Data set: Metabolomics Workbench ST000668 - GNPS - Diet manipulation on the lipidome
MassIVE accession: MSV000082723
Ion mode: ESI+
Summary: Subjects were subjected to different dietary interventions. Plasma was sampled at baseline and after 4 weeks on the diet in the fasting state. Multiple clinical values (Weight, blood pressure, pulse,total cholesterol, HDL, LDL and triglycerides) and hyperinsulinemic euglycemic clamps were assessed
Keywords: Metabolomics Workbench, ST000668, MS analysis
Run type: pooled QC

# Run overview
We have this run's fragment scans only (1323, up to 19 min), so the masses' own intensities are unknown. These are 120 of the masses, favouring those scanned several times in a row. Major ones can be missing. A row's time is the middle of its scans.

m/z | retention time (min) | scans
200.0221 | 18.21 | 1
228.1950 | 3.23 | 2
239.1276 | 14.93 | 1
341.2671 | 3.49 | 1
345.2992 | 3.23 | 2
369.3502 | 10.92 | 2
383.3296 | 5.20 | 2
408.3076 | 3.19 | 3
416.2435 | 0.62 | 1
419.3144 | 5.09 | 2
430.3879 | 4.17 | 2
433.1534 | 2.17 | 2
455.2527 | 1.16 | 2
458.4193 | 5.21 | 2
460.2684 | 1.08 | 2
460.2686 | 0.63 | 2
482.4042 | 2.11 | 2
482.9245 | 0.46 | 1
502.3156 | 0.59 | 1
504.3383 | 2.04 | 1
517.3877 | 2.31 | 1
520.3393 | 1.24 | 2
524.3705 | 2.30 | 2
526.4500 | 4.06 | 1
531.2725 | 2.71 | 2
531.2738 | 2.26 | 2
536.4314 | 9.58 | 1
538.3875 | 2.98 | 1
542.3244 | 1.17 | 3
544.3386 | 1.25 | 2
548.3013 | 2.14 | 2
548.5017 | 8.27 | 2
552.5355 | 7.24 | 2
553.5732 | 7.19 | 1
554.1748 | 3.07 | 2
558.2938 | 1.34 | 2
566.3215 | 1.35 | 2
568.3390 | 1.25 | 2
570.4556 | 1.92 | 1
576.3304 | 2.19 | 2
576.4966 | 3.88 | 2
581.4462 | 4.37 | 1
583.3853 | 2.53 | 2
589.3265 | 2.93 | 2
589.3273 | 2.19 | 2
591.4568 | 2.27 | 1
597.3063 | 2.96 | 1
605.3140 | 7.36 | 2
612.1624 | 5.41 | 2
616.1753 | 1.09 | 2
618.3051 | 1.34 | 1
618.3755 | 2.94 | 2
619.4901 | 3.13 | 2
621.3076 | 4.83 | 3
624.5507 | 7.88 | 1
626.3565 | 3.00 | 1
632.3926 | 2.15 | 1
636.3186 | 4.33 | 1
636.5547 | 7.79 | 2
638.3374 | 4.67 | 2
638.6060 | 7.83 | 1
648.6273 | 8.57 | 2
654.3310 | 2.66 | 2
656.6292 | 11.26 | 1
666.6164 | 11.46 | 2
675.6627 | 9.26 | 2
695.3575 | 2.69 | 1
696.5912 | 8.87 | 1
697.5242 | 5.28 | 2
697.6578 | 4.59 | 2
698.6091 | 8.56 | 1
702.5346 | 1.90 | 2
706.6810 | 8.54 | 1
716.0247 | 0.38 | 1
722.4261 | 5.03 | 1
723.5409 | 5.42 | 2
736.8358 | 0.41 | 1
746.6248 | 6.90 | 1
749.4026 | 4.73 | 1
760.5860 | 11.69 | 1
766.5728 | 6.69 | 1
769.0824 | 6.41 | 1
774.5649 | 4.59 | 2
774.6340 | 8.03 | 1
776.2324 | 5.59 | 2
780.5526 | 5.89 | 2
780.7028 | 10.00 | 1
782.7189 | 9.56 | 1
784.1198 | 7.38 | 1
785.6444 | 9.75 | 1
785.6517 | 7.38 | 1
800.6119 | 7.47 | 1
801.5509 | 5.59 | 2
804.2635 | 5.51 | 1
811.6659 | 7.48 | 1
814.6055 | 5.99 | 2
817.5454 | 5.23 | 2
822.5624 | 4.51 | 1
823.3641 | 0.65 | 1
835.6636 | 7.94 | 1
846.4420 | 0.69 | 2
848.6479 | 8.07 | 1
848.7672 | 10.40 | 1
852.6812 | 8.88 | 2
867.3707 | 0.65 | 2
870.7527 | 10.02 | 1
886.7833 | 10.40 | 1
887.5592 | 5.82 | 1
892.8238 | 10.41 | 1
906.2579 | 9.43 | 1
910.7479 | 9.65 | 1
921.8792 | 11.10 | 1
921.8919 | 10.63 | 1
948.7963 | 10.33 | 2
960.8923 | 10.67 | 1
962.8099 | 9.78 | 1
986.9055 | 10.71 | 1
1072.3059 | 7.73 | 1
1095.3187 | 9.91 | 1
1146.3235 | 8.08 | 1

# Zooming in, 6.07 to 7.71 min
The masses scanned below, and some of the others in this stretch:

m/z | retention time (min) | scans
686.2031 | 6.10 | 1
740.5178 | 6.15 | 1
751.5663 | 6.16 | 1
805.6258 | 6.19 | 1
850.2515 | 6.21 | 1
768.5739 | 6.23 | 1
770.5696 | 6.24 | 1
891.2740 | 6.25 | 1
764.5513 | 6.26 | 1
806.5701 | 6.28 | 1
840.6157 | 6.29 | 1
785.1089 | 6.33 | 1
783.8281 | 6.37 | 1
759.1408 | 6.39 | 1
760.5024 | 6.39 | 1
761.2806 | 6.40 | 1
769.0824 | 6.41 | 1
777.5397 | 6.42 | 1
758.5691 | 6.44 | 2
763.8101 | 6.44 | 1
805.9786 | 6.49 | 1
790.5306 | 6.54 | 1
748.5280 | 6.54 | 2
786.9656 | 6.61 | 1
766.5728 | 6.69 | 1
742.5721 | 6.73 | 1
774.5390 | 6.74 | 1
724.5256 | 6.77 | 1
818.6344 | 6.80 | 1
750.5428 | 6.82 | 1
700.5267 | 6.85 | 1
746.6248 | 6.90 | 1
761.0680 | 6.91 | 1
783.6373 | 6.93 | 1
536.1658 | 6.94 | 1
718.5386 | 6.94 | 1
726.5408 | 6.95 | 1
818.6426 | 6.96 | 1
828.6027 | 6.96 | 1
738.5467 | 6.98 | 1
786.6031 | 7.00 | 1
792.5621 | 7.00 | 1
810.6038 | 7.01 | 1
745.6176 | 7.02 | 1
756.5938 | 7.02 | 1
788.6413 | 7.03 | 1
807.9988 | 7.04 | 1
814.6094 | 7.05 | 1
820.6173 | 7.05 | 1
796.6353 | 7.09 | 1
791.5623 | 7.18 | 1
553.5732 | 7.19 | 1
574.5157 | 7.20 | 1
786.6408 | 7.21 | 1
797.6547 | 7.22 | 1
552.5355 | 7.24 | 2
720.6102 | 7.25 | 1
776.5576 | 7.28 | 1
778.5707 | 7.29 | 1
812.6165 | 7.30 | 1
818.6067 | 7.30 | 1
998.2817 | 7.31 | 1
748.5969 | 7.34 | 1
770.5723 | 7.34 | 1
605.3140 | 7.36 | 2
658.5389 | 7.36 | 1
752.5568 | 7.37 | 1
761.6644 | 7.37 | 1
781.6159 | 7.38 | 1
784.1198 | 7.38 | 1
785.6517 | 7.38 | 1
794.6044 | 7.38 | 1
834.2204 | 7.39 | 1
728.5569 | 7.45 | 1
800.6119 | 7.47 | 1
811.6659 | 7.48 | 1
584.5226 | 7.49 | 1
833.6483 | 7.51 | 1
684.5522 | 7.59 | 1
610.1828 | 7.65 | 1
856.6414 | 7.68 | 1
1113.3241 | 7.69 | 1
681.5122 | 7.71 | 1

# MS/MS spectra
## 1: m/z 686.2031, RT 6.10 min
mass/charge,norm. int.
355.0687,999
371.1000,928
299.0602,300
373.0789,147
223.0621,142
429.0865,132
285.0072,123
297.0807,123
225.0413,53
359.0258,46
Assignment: Reads as siloxane background ion.

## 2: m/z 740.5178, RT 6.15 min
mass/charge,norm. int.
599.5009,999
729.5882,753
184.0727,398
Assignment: The ion is C41H75NO8P+.
Peak formulas, by exact mass:
  m/z 599.5009 C39H67O4+
  m/z 184.0727 C5H15NO4P+

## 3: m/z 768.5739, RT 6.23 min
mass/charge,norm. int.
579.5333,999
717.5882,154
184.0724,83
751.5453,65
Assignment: Fragments are those of a phosphatidylglycerol (or its isomer BMP). Mass fits PG 34:0, C40H79O10P, as [M+NH4]+.
Peak formulas, by exact mass:
  m/z 751.5453 C40H80O10P+ (NH3 lost)
  m/z 579.5333 C37H71O4+

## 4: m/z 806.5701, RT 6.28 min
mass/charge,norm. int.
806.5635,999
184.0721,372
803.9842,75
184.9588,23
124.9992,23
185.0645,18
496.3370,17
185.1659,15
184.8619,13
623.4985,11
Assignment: Fragments are those of a phosphatidylcholine. Mass fits PC 38:6, C46H80NO8P, as [M+H]+. Sum composition; the individual chains are not resolved.
Peak formulas, by exact mass:
  m/z 806.5635 C46H81NO8P+ precursor
  m/z 496.3370 C24H51NO7P+
  m/z 184.0721 C5H15NO4P+
  m/z 124.9992 C2H6O4P+

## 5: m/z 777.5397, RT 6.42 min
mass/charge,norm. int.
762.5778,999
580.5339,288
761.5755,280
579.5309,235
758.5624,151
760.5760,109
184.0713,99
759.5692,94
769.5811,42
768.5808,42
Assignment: Ion formula probably C45H78O8P+. This ion alone may not settle the call. Much of the strong signal is not assigned to this ion.

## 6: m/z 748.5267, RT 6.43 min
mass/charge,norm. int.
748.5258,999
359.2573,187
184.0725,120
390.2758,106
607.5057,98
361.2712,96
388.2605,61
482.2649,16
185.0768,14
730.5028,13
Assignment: The ion is C43H75NO7P+.
Peak formulas, by exact mass:
  m/z 748.5258 C43H75NO7P+ precursor
  m/z 482.2649 C25H41NO6P+
  m/z 361.2712 C23H37O3+
  m/z 359.2573 C23H35O3+
  m/z 184.0725 C5H15NO4P+

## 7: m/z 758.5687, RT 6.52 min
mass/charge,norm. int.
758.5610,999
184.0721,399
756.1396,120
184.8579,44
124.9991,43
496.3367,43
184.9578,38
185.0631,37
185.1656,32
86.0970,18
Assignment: [M+H]+ of PC 34:2, C42H80NO8P (rule-based lipid annotation).
Peak formulas, by exact mass:
  m/z 758.5610 C42H81NO8P+ precursor
  m/z 496.3367 C24H51NO7P+
  m/z 184.0721 C5H15NO4P+
  m/z 124.9991 C2H6O4P+
  m/z 86.0970 C5H12N+

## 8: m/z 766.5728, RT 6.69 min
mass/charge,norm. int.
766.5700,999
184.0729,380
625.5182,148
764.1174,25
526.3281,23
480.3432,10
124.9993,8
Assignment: ether phosphatidylcholine; PC O-36:5; C44H80NO7P; [M+H]+. Only the total of carbons and double bonds is known.
Peak formulas, by exact mass:
  m/z 766.5700 C44H81NO7P+ precursor
  m/z 526.3281 C28H49NO6P+
  m/z 184.0729 C5H15NO4P+

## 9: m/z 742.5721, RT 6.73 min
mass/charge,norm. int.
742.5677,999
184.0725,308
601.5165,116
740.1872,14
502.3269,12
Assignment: Lipid: PC O-34:3 (C42H80NO7P, [M+H]+).
Peak formulas, by exact mass:
  m/z 742.5677 C42H81NO7P+ precursor
  m/z 601.5165 C39H69O4+
  m/z 184.0725 C5H15NO4P+

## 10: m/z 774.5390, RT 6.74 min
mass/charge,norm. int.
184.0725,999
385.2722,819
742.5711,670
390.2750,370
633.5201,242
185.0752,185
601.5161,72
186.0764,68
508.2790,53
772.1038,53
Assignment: The ion is C45H77NO7P+. Likely class: Glycerophospholipids.
Peak formulas, by exact mass:
  m/z 601.5161 C39H69O4+
  m/z 508.2790 C27H43NO6P+
  m/z 390.2750 C20H41NO4P+
  m/z 184.0725 C5H15NO4P+

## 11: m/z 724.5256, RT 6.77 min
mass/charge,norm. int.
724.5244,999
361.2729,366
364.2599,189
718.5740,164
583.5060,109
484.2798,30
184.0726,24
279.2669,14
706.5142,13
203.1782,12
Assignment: The ion is C41H75NO7P+.
Peak formulas, by exact mass:
  m/z 724.5244 C41H75NO7P+ precursor
  m/z 583.5060 C39H67O3+
  m/z 484.2798 C25H43NO6P+
  m/z 364.2599 C18H39NO4P+
  m/z 361.2729 C23H37O3+
  m/z 184.0726 C5H15NO4P+

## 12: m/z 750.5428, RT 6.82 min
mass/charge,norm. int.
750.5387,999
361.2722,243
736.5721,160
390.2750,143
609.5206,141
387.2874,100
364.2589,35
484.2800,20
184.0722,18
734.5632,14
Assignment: The ion is C43H77NO7P+. Likely class: Glycerophospholipids.
Peak formulas, by exact mass:
  m/z 750.5387 C43H77NO7P+ precursor
  m/z 484.2800 C25H43NO6P+
  m/z 390.2750 C20H41NO4P+
  m/z 387.2874 C25H39O3+
  m/z 364.2589 C18H39NO4P+
  m/z 361.2722 C23H37O3+
  m/z 184.0722 C5H15NO4P+

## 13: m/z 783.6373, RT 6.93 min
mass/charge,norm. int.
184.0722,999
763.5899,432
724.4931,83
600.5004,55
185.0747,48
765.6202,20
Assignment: SM 40:3;O2, C45H87N2O6P, [M+H]+; sphingomyelin by its class-specific fragments.
Peak formulas, by exact mass:
  m/z 184.0722 C5H15NO4P+

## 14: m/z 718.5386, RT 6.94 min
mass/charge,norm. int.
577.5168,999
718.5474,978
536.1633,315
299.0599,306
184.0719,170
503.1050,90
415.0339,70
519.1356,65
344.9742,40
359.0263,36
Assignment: Precursor ion composition C39H77NO8P+; no structure assigned.
Peak formulas, by exact mass:
  m/z 577.5168 C37H69O4+
  m/z 184.0719 C5H15NO4P+

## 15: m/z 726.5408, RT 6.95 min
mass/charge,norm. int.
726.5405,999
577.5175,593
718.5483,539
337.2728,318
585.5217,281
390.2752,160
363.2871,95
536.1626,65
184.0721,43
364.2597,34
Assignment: The ion is C41H77NO7P+.
Peak formulas, by exact mass:
  m/z 726.5405 C41H77NO7P+ precursor
  m/z 585.5217 C39H69O3+
  m/z 577.5175 C37H69O4+
  m/z 390.2752 C20H41NO4P+
  m/z 364.2597 C18H39NO4P+
  m/z 363.2871 C23H39O3+
  m/z 337.2728 C21H37O3+
  m/z 184.0721 C5H15NO4P+

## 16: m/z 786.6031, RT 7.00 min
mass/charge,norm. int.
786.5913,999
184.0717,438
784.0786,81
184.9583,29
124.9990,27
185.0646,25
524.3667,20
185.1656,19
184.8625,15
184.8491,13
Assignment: The ion is C44H85NO8P+. Likely class: Glycerophospholipids.
Peak formulas, by exact mass:
  m/z 786.5913 C44H85NO8P+ precursor
  m/z 524.3667 C26H55NO7P+
  m/z 124.9990 C2H6O4P+

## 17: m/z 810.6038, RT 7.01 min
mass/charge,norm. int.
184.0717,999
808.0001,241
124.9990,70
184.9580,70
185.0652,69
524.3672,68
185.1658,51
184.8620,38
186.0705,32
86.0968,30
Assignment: The ion is C46H85NO8P+. Likely class: Glycerophospholipids.
Peak formulas, by exact mass:
  m/z 524.3672 C26H55NO7P+
  m/z 124.9990 C2H6O4P+

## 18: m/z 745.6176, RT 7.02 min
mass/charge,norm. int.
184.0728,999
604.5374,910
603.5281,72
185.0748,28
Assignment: SM 37:1;O2, C42H85N2O6P, [M+H]+; sphingomyelin by its class-specific fragments. Only the total of carbons and double bonds is known.
Peak formulas, by exact mass:
  m/z 184.0728 C5H15NO4P+

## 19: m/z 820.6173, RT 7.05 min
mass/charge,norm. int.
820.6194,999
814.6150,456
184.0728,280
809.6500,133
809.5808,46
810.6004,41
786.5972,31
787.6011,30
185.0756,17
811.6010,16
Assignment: Level 3: PC O-40:6 | C48H86NO7P | [M+H]+.
Peak formulas, by exact mass:
  m/z 820.6194 C48H87NO7P+ precursor
  m/z 184.0728 C5H15NO4P+

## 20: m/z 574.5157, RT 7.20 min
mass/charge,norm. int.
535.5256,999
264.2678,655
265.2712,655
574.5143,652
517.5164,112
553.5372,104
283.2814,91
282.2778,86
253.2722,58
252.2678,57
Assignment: The ion is C35H69NNaO3+. Much of the strong signal is not assigned to this ion.

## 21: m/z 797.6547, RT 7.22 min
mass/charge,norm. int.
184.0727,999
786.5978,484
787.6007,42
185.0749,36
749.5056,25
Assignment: The ion is C46H90N2O6P+. Likely class: Sphingolipids.
Peak formulas, by exact mass:
  m/z 184.0727 C5H15NO4P+

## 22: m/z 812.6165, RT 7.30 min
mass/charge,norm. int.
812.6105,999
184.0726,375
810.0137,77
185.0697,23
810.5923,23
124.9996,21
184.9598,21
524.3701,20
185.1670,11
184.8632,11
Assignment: Fragments are those of a phosphatidylcholine. Mass fits PC 38:3, C46H86NO8P, as [M+H]+.
Peak formulas, by exact mass:
  m/z 812.6105 C46H87NO8P+ precursor
  m/z 524.3701 C26H55NO7P+
  m/z 184.0726 C5H15NO4P+
  m/z 124.9996 C2H6O4P+

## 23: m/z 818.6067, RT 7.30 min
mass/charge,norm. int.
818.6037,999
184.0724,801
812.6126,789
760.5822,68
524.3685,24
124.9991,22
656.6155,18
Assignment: Level 3: PC O-40:7 | C48H84NO7P | [M+H]+.
Peak formulas, by exact mass:
  m/z 818.6037 C48H85NO7P+ precursor
  m/z 184.0724 C5H15NO4P+

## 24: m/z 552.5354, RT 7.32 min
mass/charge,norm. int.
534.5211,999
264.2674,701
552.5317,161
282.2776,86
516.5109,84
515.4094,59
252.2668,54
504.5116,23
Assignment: Lipid: Cer 18:1;O2/17:0 (C35H69NO3, [M+H]+). Double-bond positions are not determined.
Peak formulas, by exact mass:
  m/z 552.5317 C35H70NO3+ precursor
  m/z 534.5211 C35H68NO2+ (H2O lost)
  m/z 516.5109 C35H66NO+ (2 H2O lost)
  m/z 282.2776 C18H36NO+
  m/z 264.2674 C18H34N+
  m/z 252.2668 C17H34N+

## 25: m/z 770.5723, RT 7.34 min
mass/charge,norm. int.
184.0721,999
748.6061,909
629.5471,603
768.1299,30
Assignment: Ion formula probably C43H81NO8P+. A better scan would help confirm this.
Peak formulas, by exact mass:
  m/z 629.5471 C41H73O4+
  m/z 184.0721 C5H15NO4P+

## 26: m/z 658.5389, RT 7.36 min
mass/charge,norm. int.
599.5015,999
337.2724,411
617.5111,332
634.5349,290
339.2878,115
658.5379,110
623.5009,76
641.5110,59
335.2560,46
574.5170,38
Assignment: Ion formula probably C41H72NO5+.
Peak formulas, by exact mass:
  m/z 658.5379 C41H72NO5+ precursor
  m/z 641.5110 C41H69O5+ (NH3 lost)
  m/z 623.5009 C41H67O4+ (H2O + NH3 lost)
  m/z 617.5111 C39H69O5+ (C2H3N lost)
  m/z 599.5015 C39H67O4+ (C2H5NO lost)
  m/z 339.2878 C21H39O3+
  m/z 337.2724 C21H37O3+
  m/z 335.2560 C21H35O3+

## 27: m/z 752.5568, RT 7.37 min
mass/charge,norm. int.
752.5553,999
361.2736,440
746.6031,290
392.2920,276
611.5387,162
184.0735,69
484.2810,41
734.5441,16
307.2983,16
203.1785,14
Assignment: The ion is C43H79NO7P+. Likely class: Glycerophospholipids.
Peak formulas, by exact mass:
  m/z 752.5553 C43H79NO7P+ precursor
  m/z 611.5387 C41H71O3+
  m/z 484.2810 C25H43NO6P+
  m/z 361.2736 C23H37O3+
  m/z 184.0735 C5H15NO4P+

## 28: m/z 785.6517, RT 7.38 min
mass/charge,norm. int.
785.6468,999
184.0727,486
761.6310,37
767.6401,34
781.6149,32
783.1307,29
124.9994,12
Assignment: sphingomyelin; SM 40:2;O2; C45H89N2O6P; [M+H]+.
Peak formulas, by exact mass:
  m/z 785.6468 C45H90N2O6P+ precursor
  m/z 767.6401 C45H88N2O5P+ (H2O lost)
  m/z 184.0727 C5H15NO4P+

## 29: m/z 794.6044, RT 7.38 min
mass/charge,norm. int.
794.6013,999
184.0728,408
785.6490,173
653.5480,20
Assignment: Level 3: PC O-38:5 | C46H84NO7P | [M+H]+. Only the total of carbons and double bonds is known.
Peak formulas, by exact mass:
  m/z 794.6013 C46H85NO7P+ precursor
  m/z 184.0728 C5H15NO4P+

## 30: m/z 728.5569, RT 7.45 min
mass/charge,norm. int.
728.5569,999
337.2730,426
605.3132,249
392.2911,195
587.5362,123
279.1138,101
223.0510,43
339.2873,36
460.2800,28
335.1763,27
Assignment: C41H79NO7P+; most likely C41H78NO7P as [M+H]+. No structure assigned. Likely class: Glycerophospholipids.
Peak formulas, by exact mass:
  m/z 728.5569 C41H79NO7P+ precursor
  m/z 587.5362 C39H71O3+
  m/z 460.2800 C23H43NO6P+
  m/z 392.2911 C20H43NO4P+
  m/z 339.2873 C21H39O3+
  m/z 337.2730 C21H37O3+
  m/z 335.1763 C19H28O3P+
  m/z 279.1138 C15H20O3P+
  m/z 223.0510 C11H12O3P+

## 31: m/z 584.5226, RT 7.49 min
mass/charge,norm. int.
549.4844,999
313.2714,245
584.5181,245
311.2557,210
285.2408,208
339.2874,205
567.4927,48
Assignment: Fragments are those of a diacylglycerol. Mass fits DG 32:1, C35H66O5, as [M+NH4]+. Only the total of carbons and double bonds is known.
Peak formulas, by exact mass:
  m/z 584.5181 C35H70NO5+ precursor
  m/z 549.4844 C35H65O4+ (H2O + NH3 lost)
  m/z 339.2874 C21H39O3+
  m/z 313.2714 C19H37O3+
  m/z 311.2557 C19H35O3+
  m/z 285.2408 C17H33O3+

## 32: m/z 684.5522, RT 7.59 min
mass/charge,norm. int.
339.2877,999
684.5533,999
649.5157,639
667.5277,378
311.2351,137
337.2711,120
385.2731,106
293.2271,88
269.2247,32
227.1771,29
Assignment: [M+NH4]+ of DG 18:1_22:6, C43H70O5 (rule-based lipid annotation).
Peak formulas, by exact mass:
  m/z 684.5533 C43H74NO5+ precursor
  m/z 667.5277 C43H71O5+ (NH3 lost)
  m/z 649.5157 C43H69O4+ (H2O + NH3 lost)
  m/z 385.2731 C25H37O3+
  m/z 339.2877 C21H39O3+
  m/z 337.2711 C21H37O3+
  m/z 311.2351 C22H31O+
  m/z 293.2271 C22H29+

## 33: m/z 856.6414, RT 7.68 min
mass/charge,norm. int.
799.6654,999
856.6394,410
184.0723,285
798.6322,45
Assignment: Ion formula probably C48H91NO9P+.

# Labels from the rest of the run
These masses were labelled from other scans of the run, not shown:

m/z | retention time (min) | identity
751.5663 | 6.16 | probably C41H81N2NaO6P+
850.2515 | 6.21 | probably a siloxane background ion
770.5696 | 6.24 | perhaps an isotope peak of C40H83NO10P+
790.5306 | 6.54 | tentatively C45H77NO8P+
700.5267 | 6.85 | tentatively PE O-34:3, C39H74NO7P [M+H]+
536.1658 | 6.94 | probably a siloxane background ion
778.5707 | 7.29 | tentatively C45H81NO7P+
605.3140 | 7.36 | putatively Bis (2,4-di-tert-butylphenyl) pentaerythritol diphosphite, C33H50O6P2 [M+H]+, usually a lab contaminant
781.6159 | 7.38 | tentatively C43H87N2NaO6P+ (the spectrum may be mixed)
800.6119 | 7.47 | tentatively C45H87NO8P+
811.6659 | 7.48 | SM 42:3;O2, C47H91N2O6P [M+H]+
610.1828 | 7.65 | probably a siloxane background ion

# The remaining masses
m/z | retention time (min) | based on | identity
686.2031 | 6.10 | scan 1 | probably a siloxane background ion
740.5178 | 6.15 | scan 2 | C41H75NO8P+
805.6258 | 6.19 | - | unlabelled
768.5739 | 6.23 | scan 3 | PG 34:0 or its isomer BMP, C40H79O10P [M+NH4]+
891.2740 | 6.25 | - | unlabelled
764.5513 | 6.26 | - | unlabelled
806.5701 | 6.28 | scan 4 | PC 38:6, C46H80NO8P [M+H]+
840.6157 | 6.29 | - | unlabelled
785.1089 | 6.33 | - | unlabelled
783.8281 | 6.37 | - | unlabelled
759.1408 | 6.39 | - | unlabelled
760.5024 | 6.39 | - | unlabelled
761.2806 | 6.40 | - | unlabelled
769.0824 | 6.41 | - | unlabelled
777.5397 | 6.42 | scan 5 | tentatively C45H78O8P+ (the spectrum may be mixed)
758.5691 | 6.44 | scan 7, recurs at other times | PC 34:2, C42H80NO8P [M+H]+ (perhaps background, or a peak's tail)
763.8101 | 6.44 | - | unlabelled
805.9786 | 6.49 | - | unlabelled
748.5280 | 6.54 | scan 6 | C43H75NO7P+
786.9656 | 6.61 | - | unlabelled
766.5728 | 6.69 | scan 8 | PC O-36:5, C44H80NO7P [M+H]+
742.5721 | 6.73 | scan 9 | PC O-34:3, C42H80NO7P [M+H]+
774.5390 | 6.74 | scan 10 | C45H77NO7P+
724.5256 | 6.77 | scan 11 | C41H75NO7P+
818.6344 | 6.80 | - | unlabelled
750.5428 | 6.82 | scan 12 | C43H77NO7P+
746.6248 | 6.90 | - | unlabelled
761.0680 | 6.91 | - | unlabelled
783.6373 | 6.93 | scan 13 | SM 40:3;O2, C45H87N2O6P [M+H]+
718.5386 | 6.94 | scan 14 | C39H77NO8P+
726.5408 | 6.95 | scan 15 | C41H77NO7P+
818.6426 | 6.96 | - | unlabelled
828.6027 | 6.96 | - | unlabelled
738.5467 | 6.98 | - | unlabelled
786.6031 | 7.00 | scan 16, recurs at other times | C44H85NO8P+ (perhaps background, or a peak's tail)
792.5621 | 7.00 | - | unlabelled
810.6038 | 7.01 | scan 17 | C46H85NO8P+
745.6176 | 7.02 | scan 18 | SM 37:1;O2, C42H85N2O6P [M+H]+
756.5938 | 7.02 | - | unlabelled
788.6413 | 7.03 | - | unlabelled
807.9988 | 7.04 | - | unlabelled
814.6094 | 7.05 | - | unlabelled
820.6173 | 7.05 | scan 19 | PC O-40:6, C48H86NO7P [M+H]+
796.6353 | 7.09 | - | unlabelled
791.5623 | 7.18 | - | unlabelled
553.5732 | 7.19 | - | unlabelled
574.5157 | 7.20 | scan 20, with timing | probably [M+Na]+ of the molecule that gives 552.5355 (Cer 18:1;O2/17:0)
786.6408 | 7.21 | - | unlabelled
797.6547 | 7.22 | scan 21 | C46H90N2O6P+
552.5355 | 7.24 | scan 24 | Cer 18:1;O2/17:0, C35H69NO3 [M+H]+
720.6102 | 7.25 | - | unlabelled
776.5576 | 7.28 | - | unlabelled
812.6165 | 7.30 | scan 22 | PC 38:3, C46H86NO8P [M+H]+
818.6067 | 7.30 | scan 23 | PC O-40:7, C48H84NO7P [M+H]+
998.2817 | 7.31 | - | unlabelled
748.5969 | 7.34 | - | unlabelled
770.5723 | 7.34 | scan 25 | tentatively C43H81NO8P+
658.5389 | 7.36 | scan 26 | tentatively C41H72NO5+
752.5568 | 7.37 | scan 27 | C43H79NO7P+
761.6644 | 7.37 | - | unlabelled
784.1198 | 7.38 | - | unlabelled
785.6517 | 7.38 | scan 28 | SM 40:2;O2, C45H89N2O6P [M+H]+
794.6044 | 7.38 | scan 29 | PC O-38:5, C46H84NO7P [M+H]+
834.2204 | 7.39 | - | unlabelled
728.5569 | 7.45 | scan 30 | probably C41H78NO7P [M+H]+
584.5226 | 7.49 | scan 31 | DG 32:1, C35H66O5 [M+NH4]+
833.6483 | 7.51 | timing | probably [M+Na]+ of the molecule that gives 811.6659 (SM 42:3;O2)
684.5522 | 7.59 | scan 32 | DG 18:1_22:6, C43H70O5 [M+NH4]+
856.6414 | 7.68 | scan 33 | tentatively C48H91NO9P+
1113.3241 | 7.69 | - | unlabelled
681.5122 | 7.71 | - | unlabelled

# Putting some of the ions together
- At 7.24 min, 2 masses probably come from one molecule, Cer 18:1;O2/17:0 (C35H69NO3): 552.5355 [M+H]+ and 574.5157 [M+Na]+.
- At 7.48 min, 2 masses probably come from one molecule, SM 42:3;O2 (C47H91N2O6P): 811.6659 [M+H]+ and 833.6483 [M+Na]+.